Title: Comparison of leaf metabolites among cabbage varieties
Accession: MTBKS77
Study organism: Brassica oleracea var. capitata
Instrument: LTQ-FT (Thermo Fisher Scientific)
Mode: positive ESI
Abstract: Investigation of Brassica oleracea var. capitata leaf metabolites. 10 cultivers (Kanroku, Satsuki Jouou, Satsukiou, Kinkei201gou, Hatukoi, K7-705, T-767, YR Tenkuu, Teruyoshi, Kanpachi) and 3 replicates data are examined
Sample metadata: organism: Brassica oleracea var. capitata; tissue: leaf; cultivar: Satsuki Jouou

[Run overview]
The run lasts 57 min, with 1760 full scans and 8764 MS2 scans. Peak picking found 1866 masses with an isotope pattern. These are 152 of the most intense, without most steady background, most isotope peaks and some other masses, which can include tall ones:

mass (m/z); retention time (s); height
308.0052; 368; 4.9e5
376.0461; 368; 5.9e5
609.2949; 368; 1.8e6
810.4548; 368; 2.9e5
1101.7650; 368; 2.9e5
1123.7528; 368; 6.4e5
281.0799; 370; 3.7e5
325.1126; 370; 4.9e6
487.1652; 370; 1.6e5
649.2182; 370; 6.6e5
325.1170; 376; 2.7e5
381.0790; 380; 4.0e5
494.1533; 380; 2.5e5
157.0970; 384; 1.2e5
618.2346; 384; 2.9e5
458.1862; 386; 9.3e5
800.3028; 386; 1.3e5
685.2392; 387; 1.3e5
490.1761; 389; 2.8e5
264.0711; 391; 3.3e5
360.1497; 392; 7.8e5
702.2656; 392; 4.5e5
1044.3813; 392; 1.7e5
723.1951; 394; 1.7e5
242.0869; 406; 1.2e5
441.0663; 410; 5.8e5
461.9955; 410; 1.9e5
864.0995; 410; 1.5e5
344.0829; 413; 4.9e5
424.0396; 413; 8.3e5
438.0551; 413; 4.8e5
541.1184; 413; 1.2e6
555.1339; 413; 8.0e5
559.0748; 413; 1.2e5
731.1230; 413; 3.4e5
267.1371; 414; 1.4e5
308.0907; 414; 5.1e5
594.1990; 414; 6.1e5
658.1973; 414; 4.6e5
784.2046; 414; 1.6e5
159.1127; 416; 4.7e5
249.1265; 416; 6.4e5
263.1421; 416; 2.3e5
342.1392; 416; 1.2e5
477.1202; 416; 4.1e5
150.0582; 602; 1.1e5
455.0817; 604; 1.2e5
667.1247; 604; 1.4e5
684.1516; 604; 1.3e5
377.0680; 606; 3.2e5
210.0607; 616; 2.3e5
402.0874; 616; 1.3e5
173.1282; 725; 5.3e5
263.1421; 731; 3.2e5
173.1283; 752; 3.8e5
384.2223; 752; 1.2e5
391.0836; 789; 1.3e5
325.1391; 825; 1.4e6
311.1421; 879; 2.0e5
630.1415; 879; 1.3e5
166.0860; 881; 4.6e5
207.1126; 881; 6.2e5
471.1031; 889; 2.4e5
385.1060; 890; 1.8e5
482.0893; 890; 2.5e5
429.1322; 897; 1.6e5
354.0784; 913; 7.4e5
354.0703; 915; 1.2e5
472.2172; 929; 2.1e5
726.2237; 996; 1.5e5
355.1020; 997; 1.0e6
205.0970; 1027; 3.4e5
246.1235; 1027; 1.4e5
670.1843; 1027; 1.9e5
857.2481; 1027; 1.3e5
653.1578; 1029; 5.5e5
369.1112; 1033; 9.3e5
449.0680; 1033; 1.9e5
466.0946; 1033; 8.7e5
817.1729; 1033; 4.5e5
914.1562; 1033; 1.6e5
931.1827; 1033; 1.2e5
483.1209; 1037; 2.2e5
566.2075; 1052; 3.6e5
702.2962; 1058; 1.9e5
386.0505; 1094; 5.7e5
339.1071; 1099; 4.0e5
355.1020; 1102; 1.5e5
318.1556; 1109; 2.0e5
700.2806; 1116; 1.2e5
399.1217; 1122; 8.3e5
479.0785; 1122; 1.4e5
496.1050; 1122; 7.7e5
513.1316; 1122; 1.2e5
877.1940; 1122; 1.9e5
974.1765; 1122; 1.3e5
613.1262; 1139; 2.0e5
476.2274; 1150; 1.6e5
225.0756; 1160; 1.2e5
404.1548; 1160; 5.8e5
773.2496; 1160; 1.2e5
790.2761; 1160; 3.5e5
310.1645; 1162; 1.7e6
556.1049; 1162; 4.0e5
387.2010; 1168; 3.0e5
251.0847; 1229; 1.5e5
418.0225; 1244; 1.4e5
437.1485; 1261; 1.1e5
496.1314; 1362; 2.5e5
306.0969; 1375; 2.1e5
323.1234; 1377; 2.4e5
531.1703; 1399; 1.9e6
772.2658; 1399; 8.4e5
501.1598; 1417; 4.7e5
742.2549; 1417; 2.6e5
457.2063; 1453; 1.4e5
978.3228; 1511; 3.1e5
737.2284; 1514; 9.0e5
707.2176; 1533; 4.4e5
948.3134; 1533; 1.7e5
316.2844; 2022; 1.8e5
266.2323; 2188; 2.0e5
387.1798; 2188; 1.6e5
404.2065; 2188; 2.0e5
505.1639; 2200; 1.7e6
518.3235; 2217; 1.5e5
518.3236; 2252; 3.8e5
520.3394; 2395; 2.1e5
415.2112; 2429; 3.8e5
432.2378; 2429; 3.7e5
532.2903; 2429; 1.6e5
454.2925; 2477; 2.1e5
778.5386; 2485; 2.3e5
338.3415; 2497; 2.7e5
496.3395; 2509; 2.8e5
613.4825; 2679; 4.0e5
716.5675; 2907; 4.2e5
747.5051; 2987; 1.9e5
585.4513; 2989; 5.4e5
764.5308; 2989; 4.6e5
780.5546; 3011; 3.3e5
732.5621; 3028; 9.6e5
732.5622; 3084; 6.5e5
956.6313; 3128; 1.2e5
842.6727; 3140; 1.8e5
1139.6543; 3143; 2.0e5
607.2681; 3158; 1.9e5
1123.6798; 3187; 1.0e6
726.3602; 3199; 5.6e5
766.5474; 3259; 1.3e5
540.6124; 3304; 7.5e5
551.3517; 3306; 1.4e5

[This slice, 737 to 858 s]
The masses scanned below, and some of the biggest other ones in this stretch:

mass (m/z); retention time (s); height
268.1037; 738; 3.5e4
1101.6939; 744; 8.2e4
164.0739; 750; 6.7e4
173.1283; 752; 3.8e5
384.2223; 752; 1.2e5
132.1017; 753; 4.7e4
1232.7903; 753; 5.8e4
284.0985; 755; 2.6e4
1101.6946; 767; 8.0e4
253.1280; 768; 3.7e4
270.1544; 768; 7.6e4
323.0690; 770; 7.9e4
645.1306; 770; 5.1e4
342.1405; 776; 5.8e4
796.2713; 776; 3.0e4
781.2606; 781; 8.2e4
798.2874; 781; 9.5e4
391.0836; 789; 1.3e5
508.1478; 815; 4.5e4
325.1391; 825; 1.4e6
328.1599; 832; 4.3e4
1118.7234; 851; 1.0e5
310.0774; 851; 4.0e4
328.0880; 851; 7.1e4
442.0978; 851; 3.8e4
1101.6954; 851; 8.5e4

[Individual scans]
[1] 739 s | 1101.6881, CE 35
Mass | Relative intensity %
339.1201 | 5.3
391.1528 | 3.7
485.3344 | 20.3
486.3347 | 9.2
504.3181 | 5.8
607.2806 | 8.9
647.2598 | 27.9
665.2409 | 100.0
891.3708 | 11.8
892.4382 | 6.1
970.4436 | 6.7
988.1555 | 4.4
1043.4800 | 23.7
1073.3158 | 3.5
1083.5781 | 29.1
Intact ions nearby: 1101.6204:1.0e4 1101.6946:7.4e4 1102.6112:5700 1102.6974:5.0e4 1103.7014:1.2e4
[M+H]+ of C60H92N8O11; a weak lead is Aureobasidin A, CCC(C)C1NC(=O)C2CCCN2C(=O)C(Cc2ccccc2)N(C)C(=O)C(Cc2ccccc2)NC(=O)C(C(C)C)N(C)C(=O)C(C(C)CC)OC(=O)C(C(C)(C)O)N(C)C(=O)C(CC(C)C)NC(=O)C(C(C)C)N(C)C1=O or something close to it. Estimated probability 0.52. Likely class: Peptidomimetics. A better scan would help confirm this.
Peaks:
- m/z 665.2409 C33H37N4O11+

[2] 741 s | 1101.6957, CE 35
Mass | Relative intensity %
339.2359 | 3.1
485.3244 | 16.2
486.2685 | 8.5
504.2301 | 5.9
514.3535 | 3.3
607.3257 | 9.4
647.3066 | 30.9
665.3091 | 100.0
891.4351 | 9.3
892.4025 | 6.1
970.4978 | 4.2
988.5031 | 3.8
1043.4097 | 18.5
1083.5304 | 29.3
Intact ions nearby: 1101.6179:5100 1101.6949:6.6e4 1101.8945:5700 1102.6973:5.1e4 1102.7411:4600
[M+H]+ of C60H92N8O11; a weak lead is Aureobasidin A, CCC(C)C1NC(=O)C2CCCN2C(=O)C(Cc2ccccc2)N(C)C(=O)C(Cc2ccccc2)NC(=O)C(C(C)C)N(C)C(=O)C(C(C)CC)OC(=O)C(C(C)(C)O)N(C)C(=O)C(CC(C)C)NC(=O)C(C(C)C)N(C)C1=O or something close to it. Estimated probability 0.52. Likely class: Peptidomimetics. A better scan would help confirm this.

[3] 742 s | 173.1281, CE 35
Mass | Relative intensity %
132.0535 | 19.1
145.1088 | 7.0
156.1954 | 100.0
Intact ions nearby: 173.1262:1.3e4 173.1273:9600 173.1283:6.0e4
Ion formula C8H17N2O2+; adduct and structure open. A better scan would help confirm this. Some main peaks are unassigned, so the spectrum may be mixed.

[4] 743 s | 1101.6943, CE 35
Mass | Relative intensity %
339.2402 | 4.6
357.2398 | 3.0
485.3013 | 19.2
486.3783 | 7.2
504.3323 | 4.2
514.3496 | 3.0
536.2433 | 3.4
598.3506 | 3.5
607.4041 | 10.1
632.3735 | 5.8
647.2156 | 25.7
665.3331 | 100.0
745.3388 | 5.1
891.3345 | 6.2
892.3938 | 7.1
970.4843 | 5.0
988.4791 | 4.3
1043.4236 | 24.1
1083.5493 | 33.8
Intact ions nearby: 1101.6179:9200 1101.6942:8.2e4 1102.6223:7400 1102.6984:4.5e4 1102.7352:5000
[M+H]+ of C60H92N8O11; a weak lead is Aureobasidin A, CCC(C)C1NC(=O)C2CCCN2C(=O)C(Cc2ccccc2)N(C)C(=O)C(Cc2ccccc2)NC(=O)C(C(C)C)N(C)C(=O)C(C(C)CC)OC(=O)C(C(C)(C)O)N(C)C(=O)C(CC(C)C)NC(=O)C(C(C)C)N(C)C1=O or something close to it. A better scan would help confirm this. Estimated probability 0.52.

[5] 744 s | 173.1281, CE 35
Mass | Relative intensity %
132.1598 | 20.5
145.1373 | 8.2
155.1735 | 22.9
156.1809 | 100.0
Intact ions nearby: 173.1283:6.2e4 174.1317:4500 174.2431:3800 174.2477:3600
Ion formula C8H17N2O2+; adduct and structure open. A better scan would help confirm this. Some main peaks are unassigned, so the spectrum may be mixed.

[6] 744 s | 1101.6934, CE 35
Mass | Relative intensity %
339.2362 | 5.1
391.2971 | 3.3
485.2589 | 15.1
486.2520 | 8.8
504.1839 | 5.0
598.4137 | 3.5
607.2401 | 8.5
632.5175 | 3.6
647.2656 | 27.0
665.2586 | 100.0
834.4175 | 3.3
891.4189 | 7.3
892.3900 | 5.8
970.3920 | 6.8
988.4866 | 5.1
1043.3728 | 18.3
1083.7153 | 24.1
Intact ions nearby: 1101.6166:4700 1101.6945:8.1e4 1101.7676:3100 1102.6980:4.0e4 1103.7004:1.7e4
[M+H]+ of C60H92N8O11; a weak lead is Aureobasidin A, CCC(C)C1NC(=O)C2CCCN2C(=O)C(Cc2ccccc2)N(C)C(=O)C(Cc2ccccc2)NC(=O)C(C(C)C)N(C)C(=O)C(C(C)CC)OC(=O)C(C(C)(C)O)N(C)C(=O)C(CC(C)C)NC(=O)C(C(C)C)N(C)C1=O or something close to it. A better scan would help confirm this. Estimated probability 0.52.
Peaks:
- m/z 665.2586 C32H37N6O10+

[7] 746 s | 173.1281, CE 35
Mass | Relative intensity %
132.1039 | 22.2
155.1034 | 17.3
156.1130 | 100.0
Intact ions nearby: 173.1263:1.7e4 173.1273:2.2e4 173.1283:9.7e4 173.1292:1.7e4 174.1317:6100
Best ion formula, uncertain: C8H17N2O2+. A better scan would help confirm this. Some main peaks are unassigned, so the spectrum may be mixed.

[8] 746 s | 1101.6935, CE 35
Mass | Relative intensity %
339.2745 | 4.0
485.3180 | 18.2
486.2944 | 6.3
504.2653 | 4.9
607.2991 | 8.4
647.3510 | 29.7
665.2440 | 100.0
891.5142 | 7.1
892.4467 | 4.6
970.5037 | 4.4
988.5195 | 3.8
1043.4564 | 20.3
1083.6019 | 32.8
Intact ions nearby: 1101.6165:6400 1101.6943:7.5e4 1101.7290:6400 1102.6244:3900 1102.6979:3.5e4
[M+H]+ of C60H92N8O11; a weak lead is Aureobasidin A, CCC(C)C1NC(=O)C2CCCN2C(=O)C(Cc2ccccc2)N(C)C(=O)C(Cc2ccccc2)NC(=O)C(C(C)C)N(C)C(=O)C(C(C)CC)OC(=O)C(C(C)(C)O)N(C)C(=O)C(CC(C)C)NC(=O)C(C(C)C)N(C)C1=O or something close to it. Estimated probability 0.56.
Peaks:
- m/z 665.2440 C33H37N4O11+

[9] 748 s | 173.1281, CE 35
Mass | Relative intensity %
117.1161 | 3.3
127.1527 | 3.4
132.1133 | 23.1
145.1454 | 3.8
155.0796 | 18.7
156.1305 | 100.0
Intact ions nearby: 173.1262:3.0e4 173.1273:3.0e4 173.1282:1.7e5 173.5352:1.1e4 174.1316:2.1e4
Ion formula C8H17N2O2+; adduct and structure open. A better scan would help confirm this. Some main peaks are unassigned, so the spectrum may be mixed.

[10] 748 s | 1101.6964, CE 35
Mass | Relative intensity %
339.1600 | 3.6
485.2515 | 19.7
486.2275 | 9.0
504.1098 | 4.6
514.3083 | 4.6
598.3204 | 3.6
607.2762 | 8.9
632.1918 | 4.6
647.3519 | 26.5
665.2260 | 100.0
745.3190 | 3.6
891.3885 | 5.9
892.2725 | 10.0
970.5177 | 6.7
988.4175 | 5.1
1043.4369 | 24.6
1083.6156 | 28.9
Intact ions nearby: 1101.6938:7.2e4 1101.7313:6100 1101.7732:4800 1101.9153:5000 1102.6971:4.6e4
[M+H]+ of C60H92N8O11; a weak lead is Aureobasidin A, CCC(C)C1NC(=O)C2CCCN2C(=O)C(Cc2ccccc2)N(C)C(=O)C(Cc2ccccc2)NC(=O)C(C(C)C)N(C)C(=O)C(C(C)CC)OC(=O)C(C(C)(C)O)N(C)C(=O)C(CC(C)C)NC(=O)C(C(C)C)N(C)C1=O or something close to it. A better scan would help confirm this. Estimated probability 0.52.
Peaks:
- m/z 632.1918 C32H30N3O11+

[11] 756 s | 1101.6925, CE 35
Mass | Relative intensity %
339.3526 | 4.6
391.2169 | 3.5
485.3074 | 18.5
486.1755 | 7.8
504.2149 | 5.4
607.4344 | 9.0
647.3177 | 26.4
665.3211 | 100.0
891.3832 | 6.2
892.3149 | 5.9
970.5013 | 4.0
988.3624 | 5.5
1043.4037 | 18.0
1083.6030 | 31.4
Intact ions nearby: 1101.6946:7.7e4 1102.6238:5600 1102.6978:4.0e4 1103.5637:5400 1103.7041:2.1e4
[M+H]+ of C60H92N8O11; a weak lead is Aureobasidin A, CCC(C)C1NC(=O)C2CCCN2C(=O)C(Cc2ccccc2)N(C)C(=O)C(Cc2ccccc2)NC(=O)C(C(C)C)N(C)C(=O)C(C(C)CC)OC(=O)C(C(C)(C)O)N(C)C(=O)C(CC(C)C)NC(=O)C(C(C)C)N(C)C1=O or something close to it. Estimated probability 0.56.

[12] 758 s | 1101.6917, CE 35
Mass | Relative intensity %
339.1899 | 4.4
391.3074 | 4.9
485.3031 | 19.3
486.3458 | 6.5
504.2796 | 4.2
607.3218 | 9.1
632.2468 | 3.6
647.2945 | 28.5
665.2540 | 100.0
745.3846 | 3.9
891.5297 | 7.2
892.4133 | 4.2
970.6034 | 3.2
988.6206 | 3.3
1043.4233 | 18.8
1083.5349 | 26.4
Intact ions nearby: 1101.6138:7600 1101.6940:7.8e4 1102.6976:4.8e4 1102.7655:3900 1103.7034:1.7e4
[M+H]+ of C60H92N8O11; a weak lead is Aureobasidin A, CCC(C)C1NC(=O)C2CCCN2C(=O)C(Cc2ccccc2)N(C)C(=O)C(Cc2ccccc2)NC(=O)C(C(C)C)N(C)C(=O)C(C(C)CC)OC(=O)C(C(C)(C)O)N(C)C(=O)C(CC(C)C)NC(=O)C(C(C)C)N(C)C1=O or something close to it. A better scan would help confirm this. Estimated probability 0.52.
Peaks:
- m/z 665.2540 C32H37N6O10+

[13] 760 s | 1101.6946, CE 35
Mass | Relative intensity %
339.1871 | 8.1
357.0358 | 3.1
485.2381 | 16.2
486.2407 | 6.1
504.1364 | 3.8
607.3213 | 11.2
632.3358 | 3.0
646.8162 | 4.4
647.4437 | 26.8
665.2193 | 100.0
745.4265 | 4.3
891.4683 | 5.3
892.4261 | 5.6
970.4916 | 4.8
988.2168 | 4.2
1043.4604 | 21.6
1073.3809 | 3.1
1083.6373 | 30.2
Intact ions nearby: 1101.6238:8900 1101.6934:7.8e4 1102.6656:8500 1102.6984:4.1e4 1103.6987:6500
[M+H]+ of C60H92N8O11; a weak lead is Aureobasidin A, CCC(C)C1NC(=O)C2CCCN2C(=O)C(Cc2ccccc2)N(C)C(=O)C(Cc2ccccc2)NC(=O)C(C(C)C)N(C)C(=O)C(C(C)CC)OC(=O)C(C(C)(C)O)N(C)C(=O)C(CC(C)C)NC(=O)C(C(C)C)N(C)C1=O or something close to it. Estimated probability 0.56.
Peaks:
- m/z 665.2193 C31H33N6O11+
- m/z 891.4683 C45H63N8O11+

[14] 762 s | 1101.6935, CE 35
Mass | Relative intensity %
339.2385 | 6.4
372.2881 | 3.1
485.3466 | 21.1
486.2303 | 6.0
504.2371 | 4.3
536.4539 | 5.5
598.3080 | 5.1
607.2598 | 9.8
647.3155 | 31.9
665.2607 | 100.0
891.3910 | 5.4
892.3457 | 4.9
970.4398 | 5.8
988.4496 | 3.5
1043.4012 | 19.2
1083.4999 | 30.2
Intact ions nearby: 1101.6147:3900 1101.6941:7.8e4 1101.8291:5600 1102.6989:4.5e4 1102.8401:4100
[M+H]+ of C60H92N8O11; a weak lead is Aureobasidin A, CCC(C)C1NC(=O)C2CCCN2C(=O)C(Cc2ccccc2)N(C)C(=O)C(Cc2ccccc2)NC(=O)C(C(C)C)N(C)C(=O)C(C(C)CC)OC(=O)C(C(C)(C)O)N(C)C(=O)C(CC(C)C)NC(=O)C(C(C)C)N(C)C1=O or something close to it. A better scan would help confirm this. Estimated probability 0.52.
Peaks:
- m/z 665.2607 C32H37N6O10+

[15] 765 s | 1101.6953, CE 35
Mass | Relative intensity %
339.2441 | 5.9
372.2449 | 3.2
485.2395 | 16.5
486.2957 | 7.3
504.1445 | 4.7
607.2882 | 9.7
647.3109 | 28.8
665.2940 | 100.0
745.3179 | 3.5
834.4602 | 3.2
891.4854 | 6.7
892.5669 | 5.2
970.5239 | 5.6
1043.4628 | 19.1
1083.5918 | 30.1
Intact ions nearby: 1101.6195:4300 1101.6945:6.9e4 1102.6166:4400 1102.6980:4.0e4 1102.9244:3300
[M+H]+ of C60H92N8O11; a weak lead is Aureobasidin A, CCC(C)C1NC(=O)C2CCCN2C(=O)C(Cc2ccccc2)N(C)C(=O)C(Cc2ccccc2)NC(=O)C(C(C)C)N(C)C(=O)C(C(C)CC)OC(=O)C(C(C)(C)O)N(C)C(=O)C(CC(C)C)NC(=O)C(C(C)C)N(C)C1=O or something close to it. A better scan would help confirm this. Estimated probability 0.52.
Peaks:
- m/z 891.4854 C47H67N6O11+

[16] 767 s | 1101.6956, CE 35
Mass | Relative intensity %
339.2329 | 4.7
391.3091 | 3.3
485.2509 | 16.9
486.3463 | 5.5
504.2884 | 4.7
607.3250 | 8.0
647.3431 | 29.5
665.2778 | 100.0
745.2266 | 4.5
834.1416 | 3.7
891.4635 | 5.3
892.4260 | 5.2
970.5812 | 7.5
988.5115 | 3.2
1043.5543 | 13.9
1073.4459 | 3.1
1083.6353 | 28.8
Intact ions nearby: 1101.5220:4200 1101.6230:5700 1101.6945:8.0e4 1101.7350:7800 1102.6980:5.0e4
[M+H]+ of C60H92N8O11; a weak lead is Aureobasidin A, CCC(C)C1NC(=O)C2CCCN2C(=O)C(Cc2ccccc2)N(C)C(=O)C(Cc2ccccc2)NC(=O)C(C(C)C)N(C)C(=O)C(C(C)CC)OC(=O)C(C(C)(C)O)N(C)C(=O)C(CC(C)C)NC(=O)C(C(C)C)N(C)C1=O or something close to it. Estimated probability 0.56.
Peaks:
- m/z 665.2778 C34H41N4O10+
- m/z 891.4635 C45H63N8O11+

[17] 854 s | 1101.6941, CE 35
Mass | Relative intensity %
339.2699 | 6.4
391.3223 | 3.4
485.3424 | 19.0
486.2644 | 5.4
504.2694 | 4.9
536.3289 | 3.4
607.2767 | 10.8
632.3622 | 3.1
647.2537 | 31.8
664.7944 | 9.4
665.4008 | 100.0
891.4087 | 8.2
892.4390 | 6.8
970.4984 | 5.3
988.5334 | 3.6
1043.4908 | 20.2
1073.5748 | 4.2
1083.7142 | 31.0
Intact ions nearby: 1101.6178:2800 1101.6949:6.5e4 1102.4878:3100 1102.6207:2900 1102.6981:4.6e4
[M+H]+ of C60H92N8O11; a weak lead is Aureobasidin A, CCC(C)C1NC(=O)C2CCCN2C(=O)C(Cc2ccccc2)N(C)C(=O)C(Cc2ccccc2)NC(=O)C(C(C)C)N(C)C(=O)C(C(C)CC)OC(=O)C(C(C)(C)O)N(C)C(=O)C(CC(C)C)NC(=O)C(C(C)C)N(C)C1=O or something close to it. Estimated probability 0.56. Likely class: Peptidomimetics.

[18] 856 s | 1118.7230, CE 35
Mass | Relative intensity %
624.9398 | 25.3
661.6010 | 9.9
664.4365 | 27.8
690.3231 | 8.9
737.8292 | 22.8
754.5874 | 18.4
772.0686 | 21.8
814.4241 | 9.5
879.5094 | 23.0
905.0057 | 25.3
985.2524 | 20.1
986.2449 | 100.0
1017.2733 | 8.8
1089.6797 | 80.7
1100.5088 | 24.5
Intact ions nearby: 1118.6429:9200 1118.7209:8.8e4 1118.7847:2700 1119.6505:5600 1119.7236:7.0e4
Best ion formula, uncertain: C60H96N9O11+. A better scan would help confirm this. Some main peaks are unassigned, so the spectrum may be mixed.

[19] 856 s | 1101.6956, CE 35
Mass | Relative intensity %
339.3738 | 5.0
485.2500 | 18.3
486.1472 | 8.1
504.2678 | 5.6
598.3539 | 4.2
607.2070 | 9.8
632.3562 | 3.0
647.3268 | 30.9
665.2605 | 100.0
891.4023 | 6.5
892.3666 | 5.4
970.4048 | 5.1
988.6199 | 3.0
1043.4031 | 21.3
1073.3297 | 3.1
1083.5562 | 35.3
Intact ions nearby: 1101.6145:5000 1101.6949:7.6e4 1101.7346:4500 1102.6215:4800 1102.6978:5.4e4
[M+H]+ of C60H92N8O11; a weak lead is Aureobasidin A, CCC(C)C1NC(=O)C2CCCN2C(=O)C(Cc2ccccc2)N(C)C(=O)C(Cc2ccccc2)NC(=O)C(C(C)C)N(C)C(=O)C(C(C)CC)OC(=O)C(C(C)(C)O)N(C)C(=O)C(CC(C)C)NC(=O)C(C(C)C)N(C)C1=O or something close to it. Estimated probability 0.56.
Peaks:
- m/z 339.3738 C22H47N2+
- m/z 665.2605 C32H37N6O10+

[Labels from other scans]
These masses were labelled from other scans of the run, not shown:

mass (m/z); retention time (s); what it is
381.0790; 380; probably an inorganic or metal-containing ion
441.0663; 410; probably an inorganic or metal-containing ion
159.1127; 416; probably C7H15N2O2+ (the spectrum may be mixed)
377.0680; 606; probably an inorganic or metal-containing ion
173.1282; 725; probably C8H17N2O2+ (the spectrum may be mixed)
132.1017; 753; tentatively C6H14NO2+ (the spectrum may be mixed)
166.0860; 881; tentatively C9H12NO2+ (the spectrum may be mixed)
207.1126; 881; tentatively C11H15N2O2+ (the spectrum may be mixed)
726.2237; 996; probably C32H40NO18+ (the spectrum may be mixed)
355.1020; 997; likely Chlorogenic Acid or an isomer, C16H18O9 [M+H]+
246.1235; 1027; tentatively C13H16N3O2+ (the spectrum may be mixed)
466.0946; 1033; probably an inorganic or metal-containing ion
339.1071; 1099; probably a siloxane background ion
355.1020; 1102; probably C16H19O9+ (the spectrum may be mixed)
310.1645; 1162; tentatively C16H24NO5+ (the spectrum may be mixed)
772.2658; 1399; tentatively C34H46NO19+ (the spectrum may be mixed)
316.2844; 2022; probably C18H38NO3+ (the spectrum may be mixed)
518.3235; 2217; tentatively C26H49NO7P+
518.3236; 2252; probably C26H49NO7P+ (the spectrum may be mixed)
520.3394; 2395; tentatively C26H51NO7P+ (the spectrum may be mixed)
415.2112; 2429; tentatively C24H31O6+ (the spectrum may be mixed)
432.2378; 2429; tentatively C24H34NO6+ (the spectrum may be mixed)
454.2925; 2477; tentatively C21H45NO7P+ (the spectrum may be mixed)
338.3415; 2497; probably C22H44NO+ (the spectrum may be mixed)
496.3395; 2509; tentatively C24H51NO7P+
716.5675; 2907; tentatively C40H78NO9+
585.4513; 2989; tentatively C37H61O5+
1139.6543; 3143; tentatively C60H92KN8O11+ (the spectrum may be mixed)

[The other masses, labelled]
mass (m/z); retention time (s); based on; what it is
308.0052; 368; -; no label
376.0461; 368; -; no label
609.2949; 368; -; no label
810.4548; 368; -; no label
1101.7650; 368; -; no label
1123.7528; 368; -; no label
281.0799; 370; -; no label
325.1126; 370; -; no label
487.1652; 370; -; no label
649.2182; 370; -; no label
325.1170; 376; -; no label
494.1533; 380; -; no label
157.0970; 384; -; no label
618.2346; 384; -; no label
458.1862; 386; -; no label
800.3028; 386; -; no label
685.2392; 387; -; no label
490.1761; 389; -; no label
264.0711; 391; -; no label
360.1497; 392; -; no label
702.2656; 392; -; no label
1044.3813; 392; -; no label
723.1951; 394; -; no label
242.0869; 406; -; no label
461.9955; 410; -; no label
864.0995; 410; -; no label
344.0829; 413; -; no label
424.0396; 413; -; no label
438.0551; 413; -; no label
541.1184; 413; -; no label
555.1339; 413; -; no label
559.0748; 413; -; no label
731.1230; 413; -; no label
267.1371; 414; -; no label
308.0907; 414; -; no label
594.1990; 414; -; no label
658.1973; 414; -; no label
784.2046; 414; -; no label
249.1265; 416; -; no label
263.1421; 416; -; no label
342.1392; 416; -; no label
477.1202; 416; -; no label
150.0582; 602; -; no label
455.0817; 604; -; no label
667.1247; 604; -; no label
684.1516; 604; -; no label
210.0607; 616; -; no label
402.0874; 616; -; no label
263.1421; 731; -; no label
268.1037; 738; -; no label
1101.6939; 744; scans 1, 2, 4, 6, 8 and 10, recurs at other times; tentatively Aureobasidin A or an isomer, C60H92N8O11 [M+H]+ (perhaps background, or a peak's tail)
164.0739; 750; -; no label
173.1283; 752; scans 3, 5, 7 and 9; probably C8H17N2O2+ (the spectrum may be mixed)
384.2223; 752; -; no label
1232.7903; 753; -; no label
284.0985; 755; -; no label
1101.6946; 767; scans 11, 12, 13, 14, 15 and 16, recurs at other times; tentatively Aureobasidin A or an isomer, C60H92N8O11 [M+H]+ (perhaps background, or a peak's tail)
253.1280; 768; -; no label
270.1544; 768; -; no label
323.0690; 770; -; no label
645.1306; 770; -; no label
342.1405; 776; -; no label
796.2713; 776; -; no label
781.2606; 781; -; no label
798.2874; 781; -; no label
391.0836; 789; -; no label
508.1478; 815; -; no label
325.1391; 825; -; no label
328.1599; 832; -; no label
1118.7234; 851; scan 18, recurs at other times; tentatively C60H96N9O11+ (the spectrum may be mixed) (perhaps background, or a peak's tail)
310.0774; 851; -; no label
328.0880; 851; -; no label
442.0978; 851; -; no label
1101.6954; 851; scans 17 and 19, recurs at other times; tentatively Aureobasidin A or an isomer, C60H92N8O11 [M+H]+ (perhaps background, or a peak's tail)
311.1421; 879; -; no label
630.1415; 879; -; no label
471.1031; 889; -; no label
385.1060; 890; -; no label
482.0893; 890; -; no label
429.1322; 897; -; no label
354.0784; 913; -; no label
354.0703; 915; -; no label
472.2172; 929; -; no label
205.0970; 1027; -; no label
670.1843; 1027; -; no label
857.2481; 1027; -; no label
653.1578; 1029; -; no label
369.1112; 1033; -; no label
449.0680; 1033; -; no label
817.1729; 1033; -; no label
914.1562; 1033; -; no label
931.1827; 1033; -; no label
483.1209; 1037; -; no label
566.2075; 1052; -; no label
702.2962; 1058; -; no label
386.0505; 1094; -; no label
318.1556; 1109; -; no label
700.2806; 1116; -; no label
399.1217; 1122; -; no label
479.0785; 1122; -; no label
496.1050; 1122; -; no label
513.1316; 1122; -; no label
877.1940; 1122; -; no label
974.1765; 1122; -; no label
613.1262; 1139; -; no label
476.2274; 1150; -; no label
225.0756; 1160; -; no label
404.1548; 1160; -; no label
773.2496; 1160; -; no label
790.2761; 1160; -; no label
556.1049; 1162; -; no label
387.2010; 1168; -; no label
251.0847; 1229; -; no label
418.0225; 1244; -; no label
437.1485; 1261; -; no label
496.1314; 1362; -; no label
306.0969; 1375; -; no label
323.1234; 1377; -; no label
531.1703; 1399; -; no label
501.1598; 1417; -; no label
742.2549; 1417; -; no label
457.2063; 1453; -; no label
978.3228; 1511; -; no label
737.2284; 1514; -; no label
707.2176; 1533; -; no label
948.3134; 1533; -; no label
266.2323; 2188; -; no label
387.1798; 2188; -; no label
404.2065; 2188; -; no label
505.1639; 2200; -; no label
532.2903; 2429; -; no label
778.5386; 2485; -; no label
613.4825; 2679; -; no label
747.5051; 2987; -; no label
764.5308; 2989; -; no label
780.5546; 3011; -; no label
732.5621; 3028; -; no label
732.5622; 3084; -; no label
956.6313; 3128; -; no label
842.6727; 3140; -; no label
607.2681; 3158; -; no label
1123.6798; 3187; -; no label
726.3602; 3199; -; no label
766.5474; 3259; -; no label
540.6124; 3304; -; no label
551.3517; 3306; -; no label